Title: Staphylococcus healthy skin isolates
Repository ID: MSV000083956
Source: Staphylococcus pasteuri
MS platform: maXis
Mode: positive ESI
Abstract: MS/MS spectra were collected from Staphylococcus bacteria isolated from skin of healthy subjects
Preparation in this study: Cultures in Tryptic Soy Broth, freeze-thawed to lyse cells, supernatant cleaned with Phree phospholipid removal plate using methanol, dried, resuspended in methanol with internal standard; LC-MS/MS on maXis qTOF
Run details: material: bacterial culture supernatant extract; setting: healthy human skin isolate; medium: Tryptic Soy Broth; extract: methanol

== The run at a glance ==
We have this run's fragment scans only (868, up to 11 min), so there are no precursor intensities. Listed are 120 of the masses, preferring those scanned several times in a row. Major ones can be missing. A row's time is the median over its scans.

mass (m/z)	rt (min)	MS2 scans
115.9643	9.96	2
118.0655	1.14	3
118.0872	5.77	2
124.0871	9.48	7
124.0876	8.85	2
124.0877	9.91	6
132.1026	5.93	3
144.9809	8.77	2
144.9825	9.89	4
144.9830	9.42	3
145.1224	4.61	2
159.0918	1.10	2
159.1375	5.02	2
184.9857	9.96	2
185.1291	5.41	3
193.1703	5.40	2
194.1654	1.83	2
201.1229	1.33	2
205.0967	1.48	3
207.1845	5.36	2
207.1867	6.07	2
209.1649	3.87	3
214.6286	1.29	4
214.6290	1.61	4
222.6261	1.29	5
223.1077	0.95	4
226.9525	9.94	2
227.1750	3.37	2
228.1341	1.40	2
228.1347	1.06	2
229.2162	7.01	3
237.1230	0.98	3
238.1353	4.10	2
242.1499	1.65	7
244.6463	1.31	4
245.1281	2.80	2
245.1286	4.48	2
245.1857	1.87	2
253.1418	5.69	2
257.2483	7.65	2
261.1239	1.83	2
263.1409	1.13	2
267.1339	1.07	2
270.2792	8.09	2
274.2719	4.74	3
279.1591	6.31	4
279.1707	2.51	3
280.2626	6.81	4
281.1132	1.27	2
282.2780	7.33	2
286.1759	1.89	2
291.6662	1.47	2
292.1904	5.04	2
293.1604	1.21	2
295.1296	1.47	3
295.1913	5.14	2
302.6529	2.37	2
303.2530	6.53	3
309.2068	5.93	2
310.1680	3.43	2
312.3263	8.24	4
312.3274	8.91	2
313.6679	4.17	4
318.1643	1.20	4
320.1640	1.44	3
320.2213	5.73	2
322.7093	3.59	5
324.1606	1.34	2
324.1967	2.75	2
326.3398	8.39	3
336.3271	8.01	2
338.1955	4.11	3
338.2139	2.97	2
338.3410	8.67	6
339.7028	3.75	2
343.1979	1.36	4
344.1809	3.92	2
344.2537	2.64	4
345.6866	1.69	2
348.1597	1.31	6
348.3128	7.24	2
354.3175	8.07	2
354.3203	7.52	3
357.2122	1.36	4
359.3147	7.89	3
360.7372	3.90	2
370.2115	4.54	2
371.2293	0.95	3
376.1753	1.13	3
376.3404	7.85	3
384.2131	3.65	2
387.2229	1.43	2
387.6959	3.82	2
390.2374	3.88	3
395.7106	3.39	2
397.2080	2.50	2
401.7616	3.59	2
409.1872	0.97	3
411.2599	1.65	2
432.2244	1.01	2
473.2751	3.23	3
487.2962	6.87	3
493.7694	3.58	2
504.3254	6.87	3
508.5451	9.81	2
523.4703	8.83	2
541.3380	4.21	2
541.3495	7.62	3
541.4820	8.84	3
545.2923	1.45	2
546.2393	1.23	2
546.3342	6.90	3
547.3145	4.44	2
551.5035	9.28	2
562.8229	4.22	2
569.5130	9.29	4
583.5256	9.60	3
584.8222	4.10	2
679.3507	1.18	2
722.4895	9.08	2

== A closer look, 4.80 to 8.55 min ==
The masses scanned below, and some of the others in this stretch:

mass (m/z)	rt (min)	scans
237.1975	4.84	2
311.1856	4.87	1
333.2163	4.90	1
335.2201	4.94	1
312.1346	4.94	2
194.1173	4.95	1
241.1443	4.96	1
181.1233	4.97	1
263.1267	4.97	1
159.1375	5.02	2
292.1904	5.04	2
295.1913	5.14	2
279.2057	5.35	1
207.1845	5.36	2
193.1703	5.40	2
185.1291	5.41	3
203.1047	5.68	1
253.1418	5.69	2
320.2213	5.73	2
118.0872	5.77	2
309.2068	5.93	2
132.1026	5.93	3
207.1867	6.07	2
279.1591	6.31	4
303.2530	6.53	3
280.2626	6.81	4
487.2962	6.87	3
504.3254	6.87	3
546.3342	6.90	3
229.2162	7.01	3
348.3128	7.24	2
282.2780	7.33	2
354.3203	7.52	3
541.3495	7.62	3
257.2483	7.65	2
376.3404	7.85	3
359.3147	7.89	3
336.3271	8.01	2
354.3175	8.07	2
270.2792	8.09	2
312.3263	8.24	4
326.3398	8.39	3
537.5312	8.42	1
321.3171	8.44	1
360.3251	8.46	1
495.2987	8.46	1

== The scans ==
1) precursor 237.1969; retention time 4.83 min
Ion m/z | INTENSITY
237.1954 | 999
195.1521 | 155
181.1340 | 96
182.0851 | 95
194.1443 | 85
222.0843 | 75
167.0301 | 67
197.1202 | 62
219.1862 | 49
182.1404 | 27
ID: Precursor loses H2O to 219.1862, C3H6 to 195.1521, C4H8 to 181.1340.

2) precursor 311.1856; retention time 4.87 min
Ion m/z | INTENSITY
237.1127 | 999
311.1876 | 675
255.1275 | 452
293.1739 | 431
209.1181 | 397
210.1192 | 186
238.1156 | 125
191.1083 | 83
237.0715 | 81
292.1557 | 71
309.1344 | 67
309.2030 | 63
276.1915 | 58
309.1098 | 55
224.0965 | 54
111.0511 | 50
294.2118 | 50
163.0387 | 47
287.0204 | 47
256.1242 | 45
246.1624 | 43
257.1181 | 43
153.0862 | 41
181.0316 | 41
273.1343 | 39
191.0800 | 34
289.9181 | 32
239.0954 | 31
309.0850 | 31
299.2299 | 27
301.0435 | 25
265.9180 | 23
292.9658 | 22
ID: C17H27O5+; most likely C17H26O5 as [M+H]+. No structure assigned. This scan alone may not settle the call.
Peaks:
- 163.0387 C9H7O3+
- 191.1083 C12H15O2+
- 209.1181 C12H17O3+
- 237.1127 C13H17O4+ (loss of C4H10O)
- 293.1739 C17H25O4+ (loss of H2O)
- 311.1876 C17H27O5+ precursor

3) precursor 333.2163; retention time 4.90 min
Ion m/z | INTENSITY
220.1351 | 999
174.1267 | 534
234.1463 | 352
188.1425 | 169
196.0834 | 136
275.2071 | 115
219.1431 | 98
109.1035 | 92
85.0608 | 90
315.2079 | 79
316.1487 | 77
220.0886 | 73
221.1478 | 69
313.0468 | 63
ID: C19H29N2O3+; most likely C19H28N2O3 as [M+H]+. No structure assigned.
Peaks:
- 174.1267 C12H16N+
- 188.1425 C13H18N+
- 220.1351 C13H18NO2+
- 234.1463 C14H20NO2+ (loss of C5H9NO)
- 315.2079 C19H27N2O2+ (loss of H2O)

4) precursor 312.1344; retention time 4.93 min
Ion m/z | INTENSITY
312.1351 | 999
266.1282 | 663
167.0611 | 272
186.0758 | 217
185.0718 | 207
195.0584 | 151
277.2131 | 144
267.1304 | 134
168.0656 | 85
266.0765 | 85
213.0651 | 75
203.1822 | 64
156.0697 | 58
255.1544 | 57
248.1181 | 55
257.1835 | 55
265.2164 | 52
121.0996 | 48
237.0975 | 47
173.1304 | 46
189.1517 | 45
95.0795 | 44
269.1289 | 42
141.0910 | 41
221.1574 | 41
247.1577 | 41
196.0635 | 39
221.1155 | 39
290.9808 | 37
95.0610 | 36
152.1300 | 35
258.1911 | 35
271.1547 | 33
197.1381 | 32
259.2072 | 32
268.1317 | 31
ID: Ion formula probably C17H18N3O3+.
Peaks:
- 95.0610 C5H7N2+
- 121.0996 C9H13+
- 141.0910 C8H13O2+
- 167.0611 C11H7N2+
- 185.0718 C11H9N2O+
- 213.0651 C12H9N2O2+ (loss of C5H9NO)
- 248.1181 C16H14N3+ (loss of CH2O2 + H2O)
- 266.1282 C16H16N3O+ (loss of CH2O2)
- 269.1289 C16H17N2O2+ (loss of HNCO)
- 312.1351 C17H18N3O3+ precursor

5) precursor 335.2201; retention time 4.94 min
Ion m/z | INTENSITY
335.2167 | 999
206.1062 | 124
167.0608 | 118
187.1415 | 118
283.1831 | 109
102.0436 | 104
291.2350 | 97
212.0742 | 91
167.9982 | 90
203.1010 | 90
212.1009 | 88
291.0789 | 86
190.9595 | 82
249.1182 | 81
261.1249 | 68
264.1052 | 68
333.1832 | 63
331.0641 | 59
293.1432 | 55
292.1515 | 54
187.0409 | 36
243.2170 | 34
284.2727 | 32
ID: Ion formula probably C19H29N2O3+. What was isolated is the M+2 isotope of that ion.

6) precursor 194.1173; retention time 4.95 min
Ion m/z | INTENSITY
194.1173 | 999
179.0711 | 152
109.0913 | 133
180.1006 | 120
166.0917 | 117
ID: Ion formula probably C11H16NO2+.

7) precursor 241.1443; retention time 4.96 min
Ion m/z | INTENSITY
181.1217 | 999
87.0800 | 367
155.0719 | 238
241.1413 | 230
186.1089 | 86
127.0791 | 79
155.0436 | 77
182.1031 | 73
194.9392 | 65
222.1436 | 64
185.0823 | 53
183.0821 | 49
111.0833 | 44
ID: Tentative formulas, best first: C13H21O4+ 0.39. Precursor loses C2H4O2 to 181.1217.

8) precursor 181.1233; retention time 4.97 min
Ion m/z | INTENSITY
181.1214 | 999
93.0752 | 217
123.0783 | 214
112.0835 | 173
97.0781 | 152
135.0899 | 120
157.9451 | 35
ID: Ion formula probably C11H17O2+. This scan alone may not settle the call.

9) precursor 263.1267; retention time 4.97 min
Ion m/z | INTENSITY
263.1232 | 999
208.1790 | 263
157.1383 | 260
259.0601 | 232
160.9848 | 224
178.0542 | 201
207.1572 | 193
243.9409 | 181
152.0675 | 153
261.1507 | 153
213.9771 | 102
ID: Composition C13H20NaO4+; not identified further. Another ion of the same compound would help confirm this. Much of the strong signal is not assigned to this ion.

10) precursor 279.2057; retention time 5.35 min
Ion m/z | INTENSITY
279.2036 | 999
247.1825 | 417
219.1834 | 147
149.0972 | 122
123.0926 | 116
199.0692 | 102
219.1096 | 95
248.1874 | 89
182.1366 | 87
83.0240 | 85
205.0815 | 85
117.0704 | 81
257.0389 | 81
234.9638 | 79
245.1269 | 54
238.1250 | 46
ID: Tentative formulas, best first: C16H27N2O2+ 0.41. Precursor loses C2H4O2 to 219.1834. Low-mass fragments fit 123.0926 C7H11N2+, 83.0240 C3H3N2O+.

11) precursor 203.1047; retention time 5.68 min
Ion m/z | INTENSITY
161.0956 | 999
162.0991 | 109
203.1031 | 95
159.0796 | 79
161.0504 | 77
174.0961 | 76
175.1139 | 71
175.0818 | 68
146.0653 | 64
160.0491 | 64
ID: C13H15O2+; most likely C13H16O3 as [M+H-H2O]+. No structure assigned. This scan alone may not settle the call.
Peaks:
- 159.0796 C11H11O+ (loss of C2H4O)
- 161.0956 C11H13O+ (loss of C2H2O)
Possible structures for C13H14O2 [M+H]+ (probability):
- CC(=O)c1ccc2c(c1)C=CC(C)(C)O2: 15%
- octadecanoyl-[ACP], C=C(C)C1Cc2cc(C(C)=O)ccc2O1: 4%
- none of these: 81%

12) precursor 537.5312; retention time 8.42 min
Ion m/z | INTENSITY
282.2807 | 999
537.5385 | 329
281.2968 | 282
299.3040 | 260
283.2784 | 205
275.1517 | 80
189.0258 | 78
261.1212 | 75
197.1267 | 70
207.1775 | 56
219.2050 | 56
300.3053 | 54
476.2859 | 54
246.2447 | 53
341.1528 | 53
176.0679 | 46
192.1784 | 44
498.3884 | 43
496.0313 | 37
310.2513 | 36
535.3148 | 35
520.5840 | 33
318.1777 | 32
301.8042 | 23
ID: Tentatively N-[2-(hexadecanoylamino)ethyl]hexadecanamide, CCCCCCCCCCCCCCCC(=O)NCCNC(=O)CCCCCCCCCCCCCCC or a related isomer (C34H68N2O2, [M+H]+). Class: Fatty Acyls.
Peaks:
- 219.2050 C11H27N2O2+
- 246.2447 C14H32NO2+
- 281.2968 C18H37N2+
- 282.2807 C18H36NO+
- 299.3040 C18H39N2O+
- 537.5385 C34H69N2O2+ precursor

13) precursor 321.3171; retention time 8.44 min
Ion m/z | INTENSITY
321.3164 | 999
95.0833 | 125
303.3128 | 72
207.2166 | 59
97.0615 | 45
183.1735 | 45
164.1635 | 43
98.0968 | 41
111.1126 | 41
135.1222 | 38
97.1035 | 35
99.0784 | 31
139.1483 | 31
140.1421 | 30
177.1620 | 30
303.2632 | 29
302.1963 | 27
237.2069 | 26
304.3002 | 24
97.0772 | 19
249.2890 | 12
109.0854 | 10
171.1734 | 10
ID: Ion formula probably C22H41O+. This scan alone may not settle the call.

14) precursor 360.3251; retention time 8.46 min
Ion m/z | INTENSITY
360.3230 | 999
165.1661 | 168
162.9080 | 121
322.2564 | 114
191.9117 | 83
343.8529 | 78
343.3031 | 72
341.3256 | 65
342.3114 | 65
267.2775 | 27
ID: Composition C22H43NNaO+; not identified further. Another ion of the same compound would help confirm this.

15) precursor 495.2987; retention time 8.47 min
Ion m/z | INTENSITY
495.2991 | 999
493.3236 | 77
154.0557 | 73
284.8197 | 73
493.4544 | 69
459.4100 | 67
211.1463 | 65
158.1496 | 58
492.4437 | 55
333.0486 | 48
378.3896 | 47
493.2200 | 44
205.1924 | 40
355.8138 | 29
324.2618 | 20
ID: Composition C29H45NaO3P+; not identified further. Another ion of the same compound would help confirm this.

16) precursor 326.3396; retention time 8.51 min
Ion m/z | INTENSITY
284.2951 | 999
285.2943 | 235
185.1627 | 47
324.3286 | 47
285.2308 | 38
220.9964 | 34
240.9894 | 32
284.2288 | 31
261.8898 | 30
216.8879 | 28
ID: C21H44NO+; most likely C21H43NO as [M+H]+. No structure assigned. This scan alone may not settle the call.
Peaks:
- 284.2951 C18H38NO+ (loss of C3H6)
Possible structures for C21H43NO [M+H]+ (probability):
- N-propan-2-yloctadecanamide, CCCCCCCCCCCCCCCCCC(=O)NC(C)C: 39%
- none of these: 61%

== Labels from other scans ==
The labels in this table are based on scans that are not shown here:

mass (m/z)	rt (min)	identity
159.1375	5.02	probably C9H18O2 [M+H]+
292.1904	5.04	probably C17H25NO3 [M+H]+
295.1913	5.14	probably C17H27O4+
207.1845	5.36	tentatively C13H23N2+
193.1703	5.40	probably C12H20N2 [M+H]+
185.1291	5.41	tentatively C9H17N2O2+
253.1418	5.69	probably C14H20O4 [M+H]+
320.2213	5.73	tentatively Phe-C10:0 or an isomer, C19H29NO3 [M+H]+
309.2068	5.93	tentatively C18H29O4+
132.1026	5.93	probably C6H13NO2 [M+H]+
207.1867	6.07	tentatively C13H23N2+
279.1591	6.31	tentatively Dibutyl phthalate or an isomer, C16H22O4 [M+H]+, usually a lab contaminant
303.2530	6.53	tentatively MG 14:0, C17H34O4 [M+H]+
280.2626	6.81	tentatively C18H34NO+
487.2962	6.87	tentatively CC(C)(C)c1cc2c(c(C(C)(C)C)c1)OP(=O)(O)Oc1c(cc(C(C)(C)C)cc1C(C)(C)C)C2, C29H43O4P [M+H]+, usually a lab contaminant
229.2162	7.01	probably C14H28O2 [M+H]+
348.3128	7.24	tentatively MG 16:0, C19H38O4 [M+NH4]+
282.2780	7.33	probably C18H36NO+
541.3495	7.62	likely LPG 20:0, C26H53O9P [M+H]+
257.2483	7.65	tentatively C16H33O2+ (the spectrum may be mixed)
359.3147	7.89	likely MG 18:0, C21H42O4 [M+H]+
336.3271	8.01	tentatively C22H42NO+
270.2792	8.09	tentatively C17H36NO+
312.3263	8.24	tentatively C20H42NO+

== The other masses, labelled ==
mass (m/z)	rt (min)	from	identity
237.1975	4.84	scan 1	unassigned
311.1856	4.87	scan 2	probably C17H26O5 [M+H]+
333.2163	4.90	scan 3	probably C19H28N2O3 [M+H]+
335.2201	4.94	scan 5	perhaps an isotope peak of C19H29N2O3+
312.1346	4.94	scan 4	tentatively C17H18N3O3+
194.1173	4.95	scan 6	tentatively C11H16NO2+
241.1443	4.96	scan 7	unassigned
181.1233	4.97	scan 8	tentatively C11H17O2+
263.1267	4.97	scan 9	probably C13H20NaO4+ (the spectrum may be mixed)
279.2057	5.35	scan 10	unassigned
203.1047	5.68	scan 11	probably C13H16O3 [M+H-H2O]+
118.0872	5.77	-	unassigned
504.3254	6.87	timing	probably [M+NH4]+ of the molecule that gives 487.2962 (C29H43O4P), usually a lab contaminant
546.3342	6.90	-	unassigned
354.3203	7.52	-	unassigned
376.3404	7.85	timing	probably [M+NH4]+ of the molecule that gives 359.3147 (likely MG 18:0)
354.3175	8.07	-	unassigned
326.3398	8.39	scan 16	probably C21H43NO [M+H]+
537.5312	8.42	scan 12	tentatively N-[2-(hexadecanoylamino)ethyl]hexadecanamide or an isomer, C34H68N2O2 [M+H]+, usually a lab contaminant
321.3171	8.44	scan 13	tentatively C22H41O+
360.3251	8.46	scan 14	probably C22H43NNaO+
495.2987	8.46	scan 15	probably C29H45NaO3P+

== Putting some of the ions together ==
- At 6.87 min, 2 masses probably come from one molecule, tentatively CC(C)(C)c1cc2c(c(C(C)(C)C)c1)OP(=O)(O)Oc1c(cc(C(C)(C)C)cc1C(C)(C)C)C2 (C29H43O4P), usually a lab contaminant: 487.2962 [M+H]+ and 504.3254 [M+NH4]+.
- At 7.89 min, 2 masses probably come from one molecule, likely MG 18:0 (C21H42O4): 359.3147 [M+H]+ and 376.3404 [M+NH4]+.